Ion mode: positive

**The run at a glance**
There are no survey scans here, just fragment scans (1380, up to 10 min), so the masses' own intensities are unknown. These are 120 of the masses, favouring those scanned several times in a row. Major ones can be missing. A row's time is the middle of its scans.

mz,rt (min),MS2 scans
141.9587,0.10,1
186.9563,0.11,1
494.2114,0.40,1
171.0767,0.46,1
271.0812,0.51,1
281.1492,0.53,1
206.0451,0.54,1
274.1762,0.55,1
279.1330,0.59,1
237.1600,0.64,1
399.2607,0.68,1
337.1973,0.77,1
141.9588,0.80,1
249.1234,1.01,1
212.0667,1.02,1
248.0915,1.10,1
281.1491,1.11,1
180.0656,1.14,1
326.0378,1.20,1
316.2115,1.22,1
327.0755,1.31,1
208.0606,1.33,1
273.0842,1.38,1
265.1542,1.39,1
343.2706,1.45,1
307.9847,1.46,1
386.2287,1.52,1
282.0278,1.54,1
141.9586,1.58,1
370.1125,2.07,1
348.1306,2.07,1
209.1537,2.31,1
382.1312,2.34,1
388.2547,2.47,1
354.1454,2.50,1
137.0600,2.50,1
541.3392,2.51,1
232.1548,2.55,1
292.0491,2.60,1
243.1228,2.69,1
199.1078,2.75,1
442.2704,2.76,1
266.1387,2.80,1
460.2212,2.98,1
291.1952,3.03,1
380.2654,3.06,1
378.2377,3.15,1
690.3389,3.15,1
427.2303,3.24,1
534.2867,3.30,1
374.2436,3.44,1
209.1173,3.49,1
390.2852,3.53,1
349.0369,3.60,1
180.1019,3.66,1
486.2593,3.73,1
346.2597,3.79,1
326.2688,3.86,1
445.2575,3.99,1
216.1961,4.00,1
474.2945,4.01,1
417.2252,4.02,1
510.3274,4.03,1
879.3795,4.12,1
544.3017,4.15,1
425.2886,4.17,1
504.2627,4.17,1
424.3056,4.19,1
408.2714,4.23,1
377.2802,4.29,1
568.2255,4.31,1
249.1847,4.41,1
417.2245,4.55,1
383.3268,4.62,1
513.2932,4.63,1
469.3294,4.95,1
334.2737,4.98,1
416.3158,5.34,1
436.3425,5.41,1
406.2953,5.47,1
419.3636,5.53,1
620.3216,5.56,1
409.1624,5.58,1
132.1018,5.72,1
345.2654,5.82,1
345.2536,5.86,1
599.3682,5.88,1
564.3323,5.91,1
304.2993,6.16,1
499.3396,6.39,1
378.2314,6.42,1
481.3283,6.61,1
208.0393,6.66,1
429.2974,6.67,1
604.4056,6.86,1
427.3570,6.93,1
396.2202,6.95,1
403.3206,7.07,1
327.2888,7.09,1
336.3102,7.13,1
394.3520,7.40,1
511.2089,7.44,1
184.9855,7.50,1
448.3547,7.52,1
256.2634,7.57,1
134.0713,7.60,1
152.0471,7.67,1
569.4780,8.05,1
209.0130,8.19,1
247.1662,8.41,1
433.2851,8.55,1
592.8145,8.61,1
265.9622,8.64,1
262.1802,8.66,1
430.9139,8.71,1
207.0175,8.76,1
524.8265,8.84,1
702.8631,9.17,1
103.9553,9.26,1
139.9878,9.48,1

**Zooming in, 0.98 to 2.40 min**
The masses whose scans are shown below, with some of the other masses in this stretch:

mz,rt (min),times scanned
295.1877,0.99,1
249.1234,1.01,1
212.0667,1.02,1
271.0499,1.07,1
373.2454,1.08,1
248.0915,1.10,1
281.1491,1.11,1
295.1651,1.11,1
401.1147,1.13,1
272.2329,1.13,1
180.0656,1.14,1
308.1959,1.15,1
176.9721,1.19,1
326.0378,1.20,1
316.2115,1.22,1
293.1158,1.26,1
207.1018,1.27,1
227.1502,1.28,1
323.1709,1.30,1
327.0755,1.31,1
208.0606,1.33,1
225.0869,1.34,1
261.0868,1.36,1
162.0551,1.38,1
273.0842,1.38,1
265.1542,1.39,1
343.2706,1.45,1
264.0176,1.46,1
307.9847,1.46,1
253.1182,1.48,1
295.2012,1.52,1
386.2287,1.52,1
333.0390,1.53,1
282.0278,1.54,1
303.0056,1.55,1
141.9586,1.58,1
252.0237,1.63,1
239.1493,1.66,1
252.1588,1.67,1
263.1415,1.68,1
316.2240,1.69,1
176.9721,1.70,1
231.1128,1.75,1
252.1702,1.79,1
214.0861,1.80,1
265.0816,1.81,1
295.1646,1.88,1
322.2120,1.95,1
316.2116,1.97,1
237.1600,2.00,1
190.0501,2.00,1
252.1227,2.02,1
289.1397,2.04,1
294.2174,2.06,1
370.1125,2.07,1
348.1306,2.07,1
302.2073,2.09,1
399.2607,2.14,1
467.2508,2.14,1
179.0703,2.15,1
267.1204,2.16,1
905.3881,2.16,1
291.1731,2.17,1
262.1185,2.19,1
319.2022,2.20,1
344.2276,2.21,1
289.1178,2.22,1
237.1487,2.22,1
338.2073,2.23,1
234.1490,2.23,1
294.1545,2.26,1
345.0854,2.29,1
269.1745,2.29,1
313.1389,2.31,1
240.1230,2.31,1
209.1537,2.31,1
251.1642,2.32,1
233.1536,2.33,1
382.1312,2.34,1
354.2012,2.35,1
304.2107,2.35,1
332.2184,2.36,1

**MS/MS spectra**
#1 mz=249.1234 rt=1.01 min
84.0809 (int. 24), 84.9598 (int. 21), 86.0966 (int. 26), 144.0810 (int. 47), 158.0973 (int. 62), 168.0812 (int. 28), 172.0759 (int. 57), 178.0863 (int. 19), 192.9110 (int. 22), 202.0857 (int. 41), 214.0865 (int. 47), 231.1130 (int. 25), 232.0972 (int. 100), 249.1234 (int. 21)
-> C13H17N2O3+; most likely C13H16N2O3 as [M+H]+. No structure assigned.
Candidates for C13H16N2O3 [M+H]+, with the chance of each:
  2-amino-3-[2-(2-hydroxyethyl)-1H-indol-3-yl]propanoic acid, NC(Cc1c(CCO)[nH]c2ccccc12)C(=O)O (0.19)
  NC(CC12OCCC1Nc1ccccc12)C(=O)O (0.03)
  NC(CC12CCOC1Nc1ccccc12)C(=O)O (0.03)
  other (0.75)
Peaks:
  84.0809 C5H10N+
  86.0966 C5H12N+
  144.0810 C10H10N+
  158.0973 C11H12N+
  168.0812 C12H10N+
  172.0759 C11H10NO+
  178.0863 C10H12NO2+
  202.0857 C12H12NO2+
  214.0865 C13H12NO2+
  231.1130 C13H15N2O2+
  232.0972 C13H14NO3+
  249.1234 precursor

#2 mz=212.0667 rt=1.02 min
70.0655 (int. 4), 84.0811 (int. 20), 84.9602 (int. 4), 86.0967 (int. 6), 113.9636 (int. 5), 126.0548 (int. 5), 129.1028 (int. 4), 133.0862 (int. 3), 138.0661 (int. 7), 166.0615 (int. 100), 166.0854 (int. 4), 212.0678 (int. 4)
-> The ion is C8H10N3O4+. Likely class: Carboxylic acids and derivatives.
Peaks:
  70.0655 C4H8N+
  84.0811 C5H10N+
  126.0548 C6H8NO2+
  138.0661 C6H8N3O+
  166.0615 C7H8N3O2+
  212.0678 precursor

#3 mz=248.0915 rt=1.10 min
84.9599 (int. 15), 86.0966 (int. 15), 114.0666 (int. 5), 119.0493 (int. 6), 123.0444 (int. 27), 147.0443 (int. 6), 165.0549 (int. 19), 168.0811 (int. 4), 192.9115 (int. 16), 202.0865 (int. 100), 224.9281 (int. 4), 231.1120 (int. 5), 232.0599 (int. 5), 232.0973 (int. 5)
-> C13H14NO4+; most likely C13H13NO4 as [M+H]+. No structure assigned.
Candidates for C13H13NO4 [M+H]+, with the chance of each:
  2-(but-2-ynoylamino)-3-(4-hydroxyphenyl)propanoic acid, CC#CC(=O)NC(Cc1ccc(O)cc1)C(=O)O (0.38)
  other (0.62)
Peaks:
  119.0493 C8H7O+
  123.0444 C7H7O2+
  147.0443 C9H7O2+
  165.0549 C9H9O3+
  168.0811 C12H10N+
  202.0865 C12H12NO2+
  232.0599 C12H10NO4+

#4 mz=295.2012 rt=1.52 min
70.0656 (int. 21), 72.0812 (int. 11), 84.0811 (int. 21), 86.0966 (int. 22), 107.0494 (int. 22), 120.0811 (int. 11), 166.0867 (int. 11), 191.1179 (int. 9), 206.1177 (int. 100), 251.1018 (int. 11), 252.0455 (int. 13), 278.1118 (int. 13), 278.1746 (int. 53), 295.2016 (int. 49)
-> Formula only (level 4): C16H26N2O3, [M+H]+.
Peaks:
  70.0656 C4H8N+
  72.0812 C4H10N+
  84.0811 C5H10N+
  86.0966 C5H12N+
  107.0494 C7H7O+
  120.0811 C8H10N+
  166.0867 C9H12NO2+
  191.1179 C11H15N2O+
  206.1177 C12H16NO2+
  278.1746 C16H24NO3+
  295.2016 precursor

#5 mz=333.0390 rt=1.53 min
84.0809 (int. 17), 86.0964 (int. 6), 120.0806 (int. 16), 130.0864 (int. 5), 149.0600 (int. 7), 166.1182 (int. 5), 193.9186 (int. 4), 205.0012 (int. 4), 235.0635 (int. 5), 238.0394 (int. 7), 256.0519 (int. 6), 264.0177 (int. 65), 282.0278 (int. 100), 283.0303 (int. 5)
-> Tentative formulas, best first: C11H13N2O8S+, score 0.83. If right, neutral C11H12N2O8S, [M+H]+. Assuming C11H13N2O8S+: fragment formulas: 264.0177 C8H10NO7S+, 205.0012 C3H9O8S+, 149.0600 C9H9O2+, 120.0806 C8H10N+, 84.0809 C5H10N+.

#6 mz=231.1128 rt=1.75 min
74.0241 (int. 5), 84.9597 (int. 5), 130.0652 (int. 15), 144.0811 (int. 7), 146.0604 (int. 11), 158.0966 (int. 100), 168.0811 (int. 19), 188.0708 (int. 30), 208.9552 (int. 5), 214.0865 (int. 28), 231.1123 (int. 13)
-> [M+H]+ of Tetrahydroharman-3-carboxylic acid (C13H14N2O2); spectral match. CC1NC(C(=O)O)Cc2c1[nH]c1ccccc21 A positional isomer or stereoisomer could give the same spectrum.
Peaks:
  74.0241 C2H4NO2+
  130.0652 C9H8N+ indolylmethyl (quinolinium)
  144.0811 C10H10N+
  146.0604 C9H8NO+
  158.0966 C11H12N+
  168.0811 C12H10N+
  188.0708 C11H10NO2+
  214.0865 C13H12NO2+
  231.1123 precursor

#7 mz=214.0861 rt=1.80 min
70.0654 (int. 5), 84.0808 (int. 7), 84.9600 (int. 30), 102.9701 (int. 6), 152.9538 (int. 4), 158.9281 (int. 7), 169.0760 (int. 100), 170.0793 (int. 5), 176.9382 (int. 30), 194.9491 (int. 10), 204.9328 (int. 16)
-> Elutes with scan 6, and together they fit one molecule, C13H14N2O2, as [M+H]+ there and [M+H-NH3]+ here. The ion is then C13H12NO2+.

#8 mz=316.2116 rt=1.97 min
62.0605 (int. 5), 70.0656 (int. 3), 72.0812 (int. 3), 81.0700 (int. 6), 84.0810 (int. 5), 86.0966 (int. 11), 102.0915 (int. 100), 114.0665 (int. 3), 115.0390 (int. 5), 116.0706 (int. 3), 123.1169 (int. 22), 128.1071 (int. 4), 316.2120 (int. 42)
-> C16H30NO5+; most likely C16H29NO5 as [M+H]+. No structure assigned.
Candidates for C16H29NO5 [M+H]+, with the chance of each:
  COC(=O)CCC(=O)OCCN1C(C)(C)CC(O)CC1(C)C (0.10)
  CC1(C)CC(OC(=O)CCCC(=O)O)CC(C)(C)N1CCO (in silico) (0.04)
  COC(=O)CCC(=O)OC1CC(C)(C)N(CCO)C(C)(C)C1 (in silico) (0.04)
  other (0.82)
Peaks:
  62.0605 C2H8NO+
  81.0700 C6H9+
  84.0810 C5H10N+
  86.0966 C5H12N+
  102.0915 C5H12NO+
  115.0390 C5H7O3+
  123.1169 C9H15+
  316.2120 precursor

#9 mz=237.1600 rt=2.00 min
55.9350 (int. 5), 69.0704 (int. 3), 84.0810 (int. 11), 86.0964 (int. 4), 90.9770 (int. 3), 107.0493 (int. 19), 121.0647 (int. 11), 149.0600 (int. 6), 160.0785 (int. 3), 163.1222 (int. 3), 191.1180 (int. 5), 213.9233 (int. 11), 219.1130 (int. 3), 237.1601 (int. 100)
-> The ion is C13H21N2O2+.
Peaks:
  69.0704 C5H9+
  84.0810 C5H10N+
  86.0964 C5H12N+
  107.0493 C7H7O+
  121.0647 C8H9O+
  149.0600 C9H9O2+
  163.1222 C10H15N2+
  191.1180 C11H15N2O+
  237.1601 precursor

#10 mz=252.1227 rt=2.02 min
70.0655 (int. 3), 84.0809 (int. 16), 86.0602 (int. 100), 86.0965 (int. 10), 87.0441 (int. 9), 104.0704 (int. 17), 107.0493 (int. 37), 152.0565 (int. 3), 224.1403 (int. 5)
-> C13H18NO4+; most likely C13H17NO4 as [M+H]+. No structure assigned.
Candidates for C13H17NO4 [M+H]+, with the chance of each:
  O=C(O)CCCNC(=O)CCc1ccc(O)cc1 (in silico) (0.21)
  other (0.79)
Peaks:
  84.0809 C5H10N+
  86.0602 C4H8NO+
  86.0965 C5H12N+
  87.0441 C4H7O2+
  104.0704 C4H10NO2+
  107.0493 C7H7O+

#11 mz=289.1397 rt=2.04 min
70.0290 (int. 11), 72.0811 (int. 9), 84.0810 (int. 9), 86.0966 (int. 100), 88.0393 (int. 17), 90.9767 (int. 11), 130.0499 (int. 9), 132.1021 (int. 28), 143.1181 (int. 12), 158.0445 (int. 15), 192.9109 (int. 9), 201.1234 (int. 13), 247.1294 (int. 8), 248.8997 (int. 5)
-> C12H21N2O6+; most likely C12H20N2O6 as [M+H]+. No structure assigned.
Peaks:
  70.0290 C3H4NO+
  72.0811 C4H10N+
  84.0810 C5H10N+
  86.0966 C5H12N+
  88.0393 C3H6NO2+
  130.0499 C5H8NO3+
  132.1021 C6H14NO2+
  143.1181 C7H15N2O+
  158.0445 C6H8NO4+
  201.1234 C9H17N2O3+
  247.1294 C10H19N2O5+

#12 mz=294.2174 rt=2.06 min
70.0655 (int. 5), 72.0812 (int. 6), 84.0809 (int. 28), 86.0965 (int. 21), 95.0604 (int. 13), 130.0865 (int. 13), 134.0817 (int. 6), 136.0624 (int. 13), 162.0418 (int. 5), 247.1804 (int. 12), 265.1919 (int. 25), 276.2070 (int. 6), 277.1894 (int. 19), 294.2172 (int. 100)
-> Best ion formula, uncertain: C16H28N3O2+.
Peaks:
  70.0655 C4H8N+
  72.0812 C4H10N+
  84.0809 C5H10N+
  86.0965 C5H12N+
  95.0604 C5H7N2+
  130.0865 C6H12NO2+
  136.0624 C7H8N2O+•
  247.1804 C15H23N2O+
  265.1919 C15H25N2O2+
  276.2070 C16H26N3O+
  294.2172 precursor

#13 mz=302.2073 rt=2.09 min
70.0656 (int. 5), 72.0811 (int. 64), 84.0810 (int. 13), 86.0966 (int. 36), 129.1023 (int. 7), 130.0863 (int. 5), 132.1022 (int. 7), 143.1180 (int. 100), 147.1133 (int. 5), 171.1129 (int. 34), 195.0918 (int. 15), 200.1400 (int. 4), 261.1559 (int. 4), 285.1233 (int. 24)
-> C14H28N3O4+; most likely C14H27N3O4 as [M+H]+. No structure assigned.
Candidates for C14H27N3O4 [M+H]+, with the chance of each:
  Ala-Val-Ile, CCC(C)C(NC(=O)C(NC(=O)C(C)N)C(C)C)C(=O)O (0.17)
  Ala-Val-Leu, CC(C)CC(NC(=O)C(NC(=O)C(C)N)C(C)C)C(=O)O (0.12)
  other (0.71)
Peaks:
  70.0656 C4H8N+
  72.0811 C4H10N+
  84.0810 C5H10N+
  86.0966 C5H12N+
  129.1023 C6H13N2O+
  130.0863 C6H12NO2+
  132.1022 C6H14NO2+
  143.1180 C7H15N2O+
  147.1133 C6H15N2O2+
  171.1129 C8H15N2O2+

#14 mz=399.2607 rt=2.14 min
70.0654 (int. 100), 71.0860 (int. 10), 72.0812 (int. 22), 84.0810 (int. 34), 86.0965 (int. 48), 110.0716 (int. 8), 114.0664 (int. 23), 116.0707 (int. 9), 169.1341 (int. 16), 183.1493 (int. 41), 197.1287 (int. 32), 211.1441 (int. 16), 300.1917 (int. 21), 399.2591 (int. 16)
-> C19H35N4O5+; most likely C19H34N4O5 as [M+H]+. No structure assigned.
Peaks:
  70.0654 C4H8N+
  71.0860 C5H11+
  72.0812 C4H10N+
  84.0810 C5H10N+
  86.0965 C5H12N+
  110.0716 C5H8N3+
  114.0664 C4H8N3O+
  116.0707 C5H10NO2+
  169.1341 C9H17N2O+
  183.1493 C10H19N2O+
  197.1287 C10H17N2O2+
  211.1441 C11H19N2O2+
  300.1917 C14H26N3O4+
  399.2591 precursor

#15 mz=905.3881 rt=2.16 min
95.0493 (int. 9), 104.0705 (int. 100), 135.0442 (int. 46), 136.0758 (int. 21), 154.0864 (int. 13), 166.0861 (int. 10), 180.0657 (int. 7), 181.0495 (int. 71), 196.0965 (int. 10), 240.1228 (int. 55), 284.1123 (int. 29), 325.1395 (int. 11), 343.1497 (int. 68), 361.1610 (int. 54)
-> Fragments with one fitting formula: 104.0705 C4H10NO2+, 95.0493 C6H7O+.

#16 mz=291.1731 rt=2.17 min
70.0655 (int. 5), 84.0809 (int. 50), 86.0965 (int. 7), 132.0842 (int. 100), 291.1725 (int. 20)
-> Level 3: related to the [M+H]+ ion of Met-Leu, CSCCC(N)C(=O)NC(CC(C)C)C(=O)O, with +C2H4 (+28.0313 Da). 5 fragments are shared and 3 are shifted. Formula C13H26N2O3S, [M+H]+. Treat the relationship as a lead only.
Peaks:
  70.0655 C4H8N+
  84.0809 C5H10N+
  86.0965 C5H12N+
  132.0842 C6H14NS+
  291.1725 precursor

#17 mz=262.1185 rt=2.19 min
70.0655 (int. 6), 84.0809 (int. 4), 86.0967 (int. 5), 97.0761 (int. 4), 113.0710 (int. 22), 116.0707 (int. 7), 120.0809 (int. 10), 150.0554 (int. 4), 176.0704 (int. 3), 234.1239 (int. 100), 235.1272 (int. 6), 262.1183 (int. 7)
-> Best ion formula, uncertain: C13H16N3O3+.
Peaks:
  70.0655 C4H8N+
  84.0809 C5H10N+
  86.0967 C5H12N+
  113.0710 C5H9N2O+
  116.0707 C5H10NO2+
  120.0809 C8H10N+
  234.1239 C12H16N3O2+
  262.1183 precursor

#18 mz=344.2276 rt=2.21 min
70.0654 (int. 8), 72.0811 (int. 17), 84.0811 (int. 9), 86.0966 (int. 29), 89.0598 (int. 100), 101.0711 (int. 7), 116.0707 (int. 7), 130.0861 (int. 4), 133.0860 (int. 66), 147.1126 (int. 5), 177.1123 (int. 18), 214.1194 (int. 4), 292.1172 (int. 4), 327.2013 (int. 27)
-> The ion is C14H34NO8+. Likely class: Organooxygen compounds.
Peaks:
  89.0598 C4H9O2+
  133.0860 C6H13O3+
  177.1123 C8H17O4+
  327.2013 C14H31O8+

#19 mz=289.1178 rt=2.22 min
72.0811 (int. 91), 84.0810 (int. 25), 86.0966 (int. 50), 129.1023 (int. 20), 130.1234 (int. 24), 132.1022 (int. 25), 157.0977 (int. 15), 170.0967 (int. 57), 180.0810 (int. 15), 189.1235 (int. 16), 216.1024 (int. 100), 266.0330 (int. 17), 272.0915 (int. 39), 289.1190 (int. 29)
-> C15H17N2O4+; most likely C15H16N2O4 as [M+H]+. No structure assigned.
Candidates for C15H16N2O4 [M+H]+, with the chance of each:
  O=C(O)CCC1NC(C(=O)O)Cc2c1[nH]c1ccccc21 (0.48)
  other (0.52)
Peaks:
  72.0811 C4H10N+
  84.0810 C5H10N+
  86.0966 C5H12N+
  157.0977 C7H13N2O2+
  170.0967 C12H12N+
  180.0810 C13H10N+
  216.1024 C13H14NO2+
  272.0915 C15H14NO4+
  289.1190 precursor

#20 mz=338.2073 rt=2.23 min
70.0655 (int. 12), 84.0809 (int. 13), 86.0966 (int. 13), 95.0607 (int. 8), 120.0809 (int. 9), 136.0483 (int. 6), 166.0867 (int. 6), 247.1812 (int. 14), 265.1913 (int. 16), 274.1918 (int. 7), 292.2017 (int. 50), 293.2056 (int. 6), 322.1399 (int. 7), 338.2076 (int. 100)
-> Best ion formula, uncertain: C17H28N3O4+.
Peaks:
  70.0655 C4H8N+
  84.0809 C5H10N+
  86.0966 C5H12N+
  95.0607 C5H7N2+
  120.0809 C8H10N+
  166.0867 C9H12NO2+
  247.1812 C15H23N2O+
  265.1913 C15H25N2O2+
  274.1918 C16H24N3O+
  292.2017 C16H26N3O2+
  338.2076 precursor

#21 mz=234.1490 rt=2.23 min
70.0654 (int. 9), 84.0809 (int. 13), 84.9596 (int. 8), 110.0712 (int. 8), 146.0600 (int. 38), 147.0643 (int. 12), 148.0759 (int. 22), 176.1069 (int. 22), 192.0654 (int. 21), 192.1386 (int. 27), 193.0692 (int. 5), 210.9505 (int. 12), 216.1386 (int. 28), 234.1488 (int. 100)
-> The ion is C14H20NO2+.
Peaks:
  70.0654 C4H8N+
  84.0809 C5H10N+
  146.0600 C9H8NO+
  148.0759 C9H10NO+
  176.1069 C11H14NO+
  192.1386 C12H18NO+
  216.1386 C14H18NO+
  234.1488 precursor

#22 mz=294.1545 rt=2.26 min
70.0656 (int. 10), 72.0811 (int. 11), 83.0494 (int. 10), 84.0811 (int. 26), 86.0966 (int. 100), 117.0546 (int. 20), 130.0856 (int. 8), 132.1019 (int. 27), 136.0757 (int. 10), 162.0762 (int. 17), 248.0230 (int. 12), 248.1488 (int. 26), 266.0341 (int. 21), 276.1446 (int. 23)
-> C12H24NO7+; most likely C12H23NO7 as [M+H]+. No structure assigned. Likely class: Carboxylic acids and derivatives.
Peaks:
  70.0656 C4H8N+
  72.0811 C4H10N+
  83.0494 C5H7O+
  84.0811 C5H10N+
  86.0966 C5H12N+
  117.0546 C5H9O3+
  130.0856 C6H12NO2+
  132.1019 C6H14NO2+
  136.0757 C8H10NO+
  162.0762 C6H12NO4+
  248.1488 C11H22NO5+
  276.1446 C12H22NO6+

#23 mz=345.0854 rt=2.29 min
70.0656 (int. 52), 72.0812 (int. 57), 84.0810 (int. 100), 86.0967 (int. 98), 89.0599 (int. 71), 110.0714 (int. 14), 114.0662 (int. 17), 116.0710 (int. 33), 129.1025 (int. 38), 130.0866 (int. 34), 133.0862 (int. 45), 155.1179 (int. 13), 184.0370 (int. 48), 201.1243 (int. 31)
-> Best ion formula, uncertain: C18H14N2NaO4+. This ion alone may not settle the call.

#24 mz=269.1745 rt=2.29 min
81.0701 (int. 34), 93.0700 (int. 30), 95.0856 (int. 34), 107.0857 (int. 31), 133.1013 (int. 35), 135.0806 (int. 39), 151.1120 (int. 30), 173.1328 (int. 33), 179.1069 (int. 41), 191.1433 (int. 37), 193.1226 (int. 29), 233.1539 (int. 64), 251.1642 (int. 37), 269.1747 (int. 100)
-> The ion is C15H25O4+.
Peaks:
  81.0701 C6H9+
  93.0700 C7H9+
  95.0856 C7H11+
  107.0857 C8H11+
  133.1013 C10H13+
  135.0806 C9H11O+
  151.1120 C10H15O+
  173.1328 C13H17+
  179.1069 C11H15O2+
  191.1433 C13H19O+
  193.1226 C12H17O2+
  233.1539 C15H21O2+
  251.1642 C15H23O3+
  269.1747 precursor

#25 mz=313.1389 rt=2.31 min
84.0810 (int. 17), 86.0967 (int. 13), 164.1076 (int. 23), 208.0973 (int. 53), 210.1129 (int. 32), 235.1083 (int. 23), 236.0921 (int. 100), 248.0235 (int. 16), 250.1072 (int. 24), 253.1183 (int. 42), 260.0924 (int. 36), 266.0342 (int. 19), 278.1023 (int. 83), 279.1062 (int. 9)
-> The ion is C14H21N2O6+.
Peaks:
  84.0810 C5H10N+
  86.0967 C5H12N+
  164.1076 C10H14NO+
  208.0973 C11H14NO3+
  210.1129 C11H16NO3+
  235.1083 C12H15N2O3+
  236.0921 C12H14NO4+
  250.1072 C13H16NO4+
  253.1183 C12H17N2O4+
  260.0924 C14H14NO4+
  278.1023 C14H16NO5+

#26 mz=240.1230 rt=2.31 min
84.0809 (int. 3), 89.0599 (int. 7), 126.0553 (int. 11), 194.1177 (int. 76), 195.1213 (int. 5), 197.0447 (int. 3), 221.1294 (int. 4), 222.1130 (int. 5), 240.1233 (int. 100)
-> C12H18NO4+; most likely C12H17NO4 as [M+H]+. No structure assigned. Likely class: Carboxylic acids and derivatives.
Peaks:
  84.0809 C5H10N+
  89.0599 C4H9O2+
  126.0553 C6H8NO2+
  194.1177 C11H16NO2+
  222.1130 C12H16NO3+
  240.1233 precursor

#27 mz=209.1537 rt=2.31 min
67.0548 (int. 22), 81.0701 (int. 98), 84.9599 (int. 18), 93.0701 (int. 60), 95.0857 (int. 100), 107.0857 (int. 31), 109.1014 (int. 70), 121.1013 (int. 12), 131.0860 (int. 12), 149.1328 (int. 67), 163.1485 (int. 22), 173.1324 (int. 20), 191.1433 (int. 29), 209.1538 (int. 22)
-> The ion is C13H21O2+.
Peaks:
  67.0548 C5H7+
  81.0701 C6H9+
  93.0701 C7H9+
  95.0857 C7H11+
  107.0857 C8H11+
  109.1014 C8H13+
  121.1013 C9H13+
  131.0860 C10H11+
  149.1328 C11H17+
  163.1485 C12H19+
  173.1324 C13H17+
  191.1433 C13H19O+
  209.1538 precursor

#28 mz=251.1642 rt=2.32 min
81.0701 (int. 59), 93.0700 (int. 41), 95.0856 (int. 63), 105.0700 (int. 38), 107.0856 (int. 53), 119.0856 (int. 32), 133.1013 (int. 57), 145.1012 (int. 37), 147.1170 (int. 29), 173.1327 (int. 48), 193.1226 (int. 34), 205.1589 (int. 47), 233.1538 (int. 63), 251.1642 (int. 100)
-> The ion is C15H23O3+.
Peaks:
  81.0701 C6H9+
  93.0700 C7H9+
  95.0856 C7H11+
  105.0700 C8H9+
  107.0856 C8H11+
  119.0856 C9H11+
  133.1013 C10H13+
  145.1012 C11H13+
  147.1170 C11H15+
  173.1327 C13H17+
  193.1226 C12H17O2+
  205.1589 C14H21O+
  233.1538 C15H21O2+
  251.1642 precursor

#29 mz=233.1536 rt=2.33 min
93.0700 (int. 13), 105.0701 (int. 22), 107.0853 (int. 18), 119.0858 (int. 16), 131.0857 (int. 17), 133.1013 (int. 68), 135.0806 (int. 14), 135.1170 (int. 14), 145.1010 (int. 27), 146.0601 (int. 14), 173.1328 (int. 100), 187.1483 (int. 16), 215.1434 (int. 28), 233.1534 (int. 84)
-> The ion is C15H21O2+.
Peaks:
  93.0700 C7H9+
  105.0701 C8H9+
  107.0853 C8H11+
  119.0858 C9H11+
  131.0857 C10H11+
  133.1013 C10H13+
  135.0806 C9H11O+
  135.1170 C10H15+
  145.1010 C11H13+
  173.1328 C13H17+
  187.1483 C14H19+
  215.1434 C15H19O+
  233.1534 precursor

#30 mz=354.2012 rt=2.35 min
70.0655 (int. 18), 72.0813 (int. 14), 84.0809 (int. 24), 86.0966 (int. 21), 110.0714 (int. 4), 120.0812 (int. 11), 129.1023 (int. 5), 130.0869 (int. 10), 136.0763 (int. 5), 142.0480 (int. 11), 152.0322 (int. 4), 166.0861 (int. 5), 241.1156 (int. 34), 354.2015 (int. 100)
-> C15H29N3NaO5+; most likely C15H29N3O5 as [M+Na]+. No structure assigned.
Peaks:
  70.0655 C4H8N+
  72.0813 C4H10N+
  84.0809 C5H10N+
  86.0966 C5H12N+
  110.0714 C5H8N3+
  120.0812 C8H10N+
  129.1023 C6H13N2O+
  130.0869 C6H12NO2+
  136.0763 C8H10NO+
  142.0480 C4H9NNaO3+
  152.0322 C5H7NNaO3+
  166.0861 C9H12NO2+
  241.1156 C9H18N2NaO4+
  354.2015 precursor

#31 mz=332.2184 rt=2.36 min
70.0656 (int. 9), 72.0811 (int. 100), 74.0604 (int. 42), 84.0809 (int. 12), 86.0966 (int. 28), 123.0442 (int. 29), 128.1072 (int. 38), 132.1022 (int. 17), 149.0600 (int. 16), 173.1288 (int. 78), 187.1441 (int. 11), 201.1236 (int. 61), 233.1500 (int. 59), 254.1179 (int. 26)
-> Appears at about the same time as scan 30, and together they fit one molecule, C15H29N3O5, as [M+Na]+ there and [M+H]+ here. So this ion is probably C15H30N3O5+.
Candidates for C15H29N3O5 [M+H]+, with the chance of each:
  Val-Thr-Leu, CC(C)CC(NC(=O)C(NC(=O)C(N)C(C)C)C(C)O)C(=O)O (0.13)
  Val-Thr-Ile, CCC(C)C(NC(=O)C(NC(=O)C(N)C(C)C)C(C)O)C(=O)O (0.05)
  other (0.82)
Peaks:
  70.0656 C4H8N+
  72.0811 C4H10N+
  74.0604 C3H8NO+
  84.0809 C5H10N+
  86.0966 C5H12N+
  123.0442 C7H7O2+
  128.1072 C7H14NO+
  132.1022 C6H14NO2+
  149.0600 C9H9O2+
  173.1288 C8H17N2O2+
  187.1441 C9H19N2O2+
  201.1236 C9H17N2O3+
  233.1500 C10H21N2O4+

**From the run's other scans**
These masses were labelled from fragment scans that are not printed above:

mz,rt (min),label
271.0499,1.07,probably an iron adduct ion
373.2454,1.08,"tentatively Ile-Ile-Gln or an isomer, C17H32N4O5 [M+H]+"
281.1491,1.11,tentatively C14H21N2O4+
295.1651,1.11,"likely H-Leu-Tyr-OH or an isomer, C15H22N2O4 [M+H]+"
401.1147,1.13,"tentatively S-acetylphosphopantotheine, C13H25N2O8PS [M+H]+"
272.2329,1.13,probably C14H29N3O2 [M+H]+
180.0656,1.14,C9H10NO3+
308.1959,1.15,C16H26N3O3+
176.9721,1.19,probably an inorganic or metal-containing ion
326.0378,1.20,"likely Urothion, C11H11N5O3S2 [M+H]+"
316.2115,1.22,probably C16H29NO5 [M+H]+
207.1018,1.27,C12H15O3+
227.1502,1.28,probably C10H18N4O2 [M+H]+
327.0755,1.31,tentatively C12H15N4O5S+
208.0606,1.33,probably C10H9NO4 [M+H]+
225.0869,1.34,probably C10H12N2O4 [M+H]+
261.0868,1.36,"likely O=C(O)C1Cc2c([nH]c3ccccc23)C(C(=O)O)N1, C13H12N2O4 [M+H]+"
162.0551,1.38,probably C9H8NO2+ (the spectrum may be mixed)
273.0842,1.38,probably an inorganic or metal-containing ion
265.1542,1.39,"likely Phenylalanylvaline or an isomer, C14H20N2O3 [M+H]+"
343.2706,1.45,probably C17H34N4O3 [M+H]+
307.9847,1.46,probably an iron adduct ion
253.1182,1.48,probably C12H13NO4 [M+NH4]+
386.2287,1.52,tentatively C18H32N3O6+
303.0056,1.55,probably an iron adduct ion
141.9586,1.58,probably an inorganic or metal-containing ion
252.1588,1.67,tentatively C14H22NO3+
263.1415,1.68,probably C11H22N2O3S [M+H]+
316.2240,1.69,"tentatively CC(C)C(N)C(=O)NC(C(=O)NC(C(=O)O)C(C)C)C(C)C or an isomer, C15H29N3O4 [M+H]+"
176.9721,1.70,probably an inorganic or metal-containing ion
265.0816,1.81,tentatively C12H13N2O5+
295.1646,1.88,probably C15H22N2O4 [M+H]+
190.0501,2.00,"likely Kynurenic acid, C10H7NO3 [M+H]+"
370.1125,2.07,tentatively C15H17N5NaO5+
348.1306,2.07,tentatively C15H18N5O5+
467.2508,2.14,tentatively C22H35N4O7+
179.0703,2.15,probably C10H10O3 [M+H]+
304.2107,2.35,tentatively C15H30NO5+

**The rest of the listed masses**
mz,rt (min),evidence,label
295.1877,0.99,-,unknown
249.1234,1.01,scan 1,probably C13H16N2O3 [M+H]+
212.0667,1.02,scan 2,C8H10N3O4+
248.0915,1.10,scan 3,probably C13H13NO4 [M+H]+
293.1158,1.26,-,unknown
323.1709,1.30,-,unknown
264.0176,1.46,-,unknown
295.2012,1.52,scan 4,probably C16H26N2O3 [M+H]+
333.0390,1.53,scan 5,unknown
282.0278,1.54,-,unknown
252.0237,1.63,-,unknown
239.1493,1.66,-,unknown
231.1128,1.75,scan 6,"putatively Tetrahydroharman-3-carboxylic acid, C13H14N2O2 [M+H]+"
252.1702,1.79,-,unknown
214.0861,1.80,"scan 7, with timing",probably [M+H-NH3]+ of the molecule that gives 231.1128 (putatively Tetrahydroharman-3-carboxylic acid)
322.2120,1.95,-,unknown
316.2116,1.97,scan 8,probably C16H29NO5 [M+H]+
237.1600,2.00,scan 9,C13H21N2O2+
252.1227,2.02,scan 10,probably C13H17NO4 [M+H]+
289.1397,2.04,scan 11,probably C12H20N2O6 [M+H]+
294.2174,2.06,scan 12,tentatively C16H28N3O2+
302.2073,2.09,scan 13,probably C14H27N3O4 [M+H]+
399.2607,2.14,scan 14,probably C19H34N4O5 [M+H]+
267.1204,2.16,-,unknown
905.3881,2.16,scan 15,unknown
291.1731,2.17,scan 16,probably C13H26N2O3S [M+H]+
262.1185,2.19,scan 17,tentatively C13H16N3O3+
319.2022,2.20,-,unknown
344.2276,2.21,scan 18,C14H34NO8+
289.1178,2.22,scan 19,probably C15H16N2O4 [M+H]+
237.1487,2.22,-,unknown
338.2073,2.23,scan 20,tentatively C17H28N3O4+
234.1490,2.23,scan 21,C14H20NO2+
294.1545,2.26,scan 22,probably C12H23NO7 [M+H]+
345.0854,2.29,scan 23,tentatively C18H14N2NaO4+
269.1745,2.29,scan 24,C15H25O4+
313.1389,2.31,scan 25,C14H21N2O6+
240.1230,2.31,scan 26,probably C12H17NO4 [M+H]+
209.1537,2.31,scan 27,C13H21O2+
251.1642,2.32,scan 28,C15H23O3+
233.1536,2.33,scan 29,C15H21O2+
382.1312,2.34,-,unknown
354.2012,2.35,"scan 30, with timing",probably [M+Na]+ of the molecule that gives 332.2184 (C15H29N3O5)
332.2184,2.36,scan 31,probably C15H29N3O5 [M+H]+

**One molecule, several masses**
- At 1.75 min, 2 masses probably come from one molecule, putatively Tetrahydroharman-3-carboxylic acid (C13H14N2O2): 231.1128 [M+H]+ and 214.0861 [M+H-NH3]+.
- At 2.36 min, 2 masses probably come from one molecule, C15H29N3O5: 332.2184 [M+H]+ and 354.2012 [M+Na]+.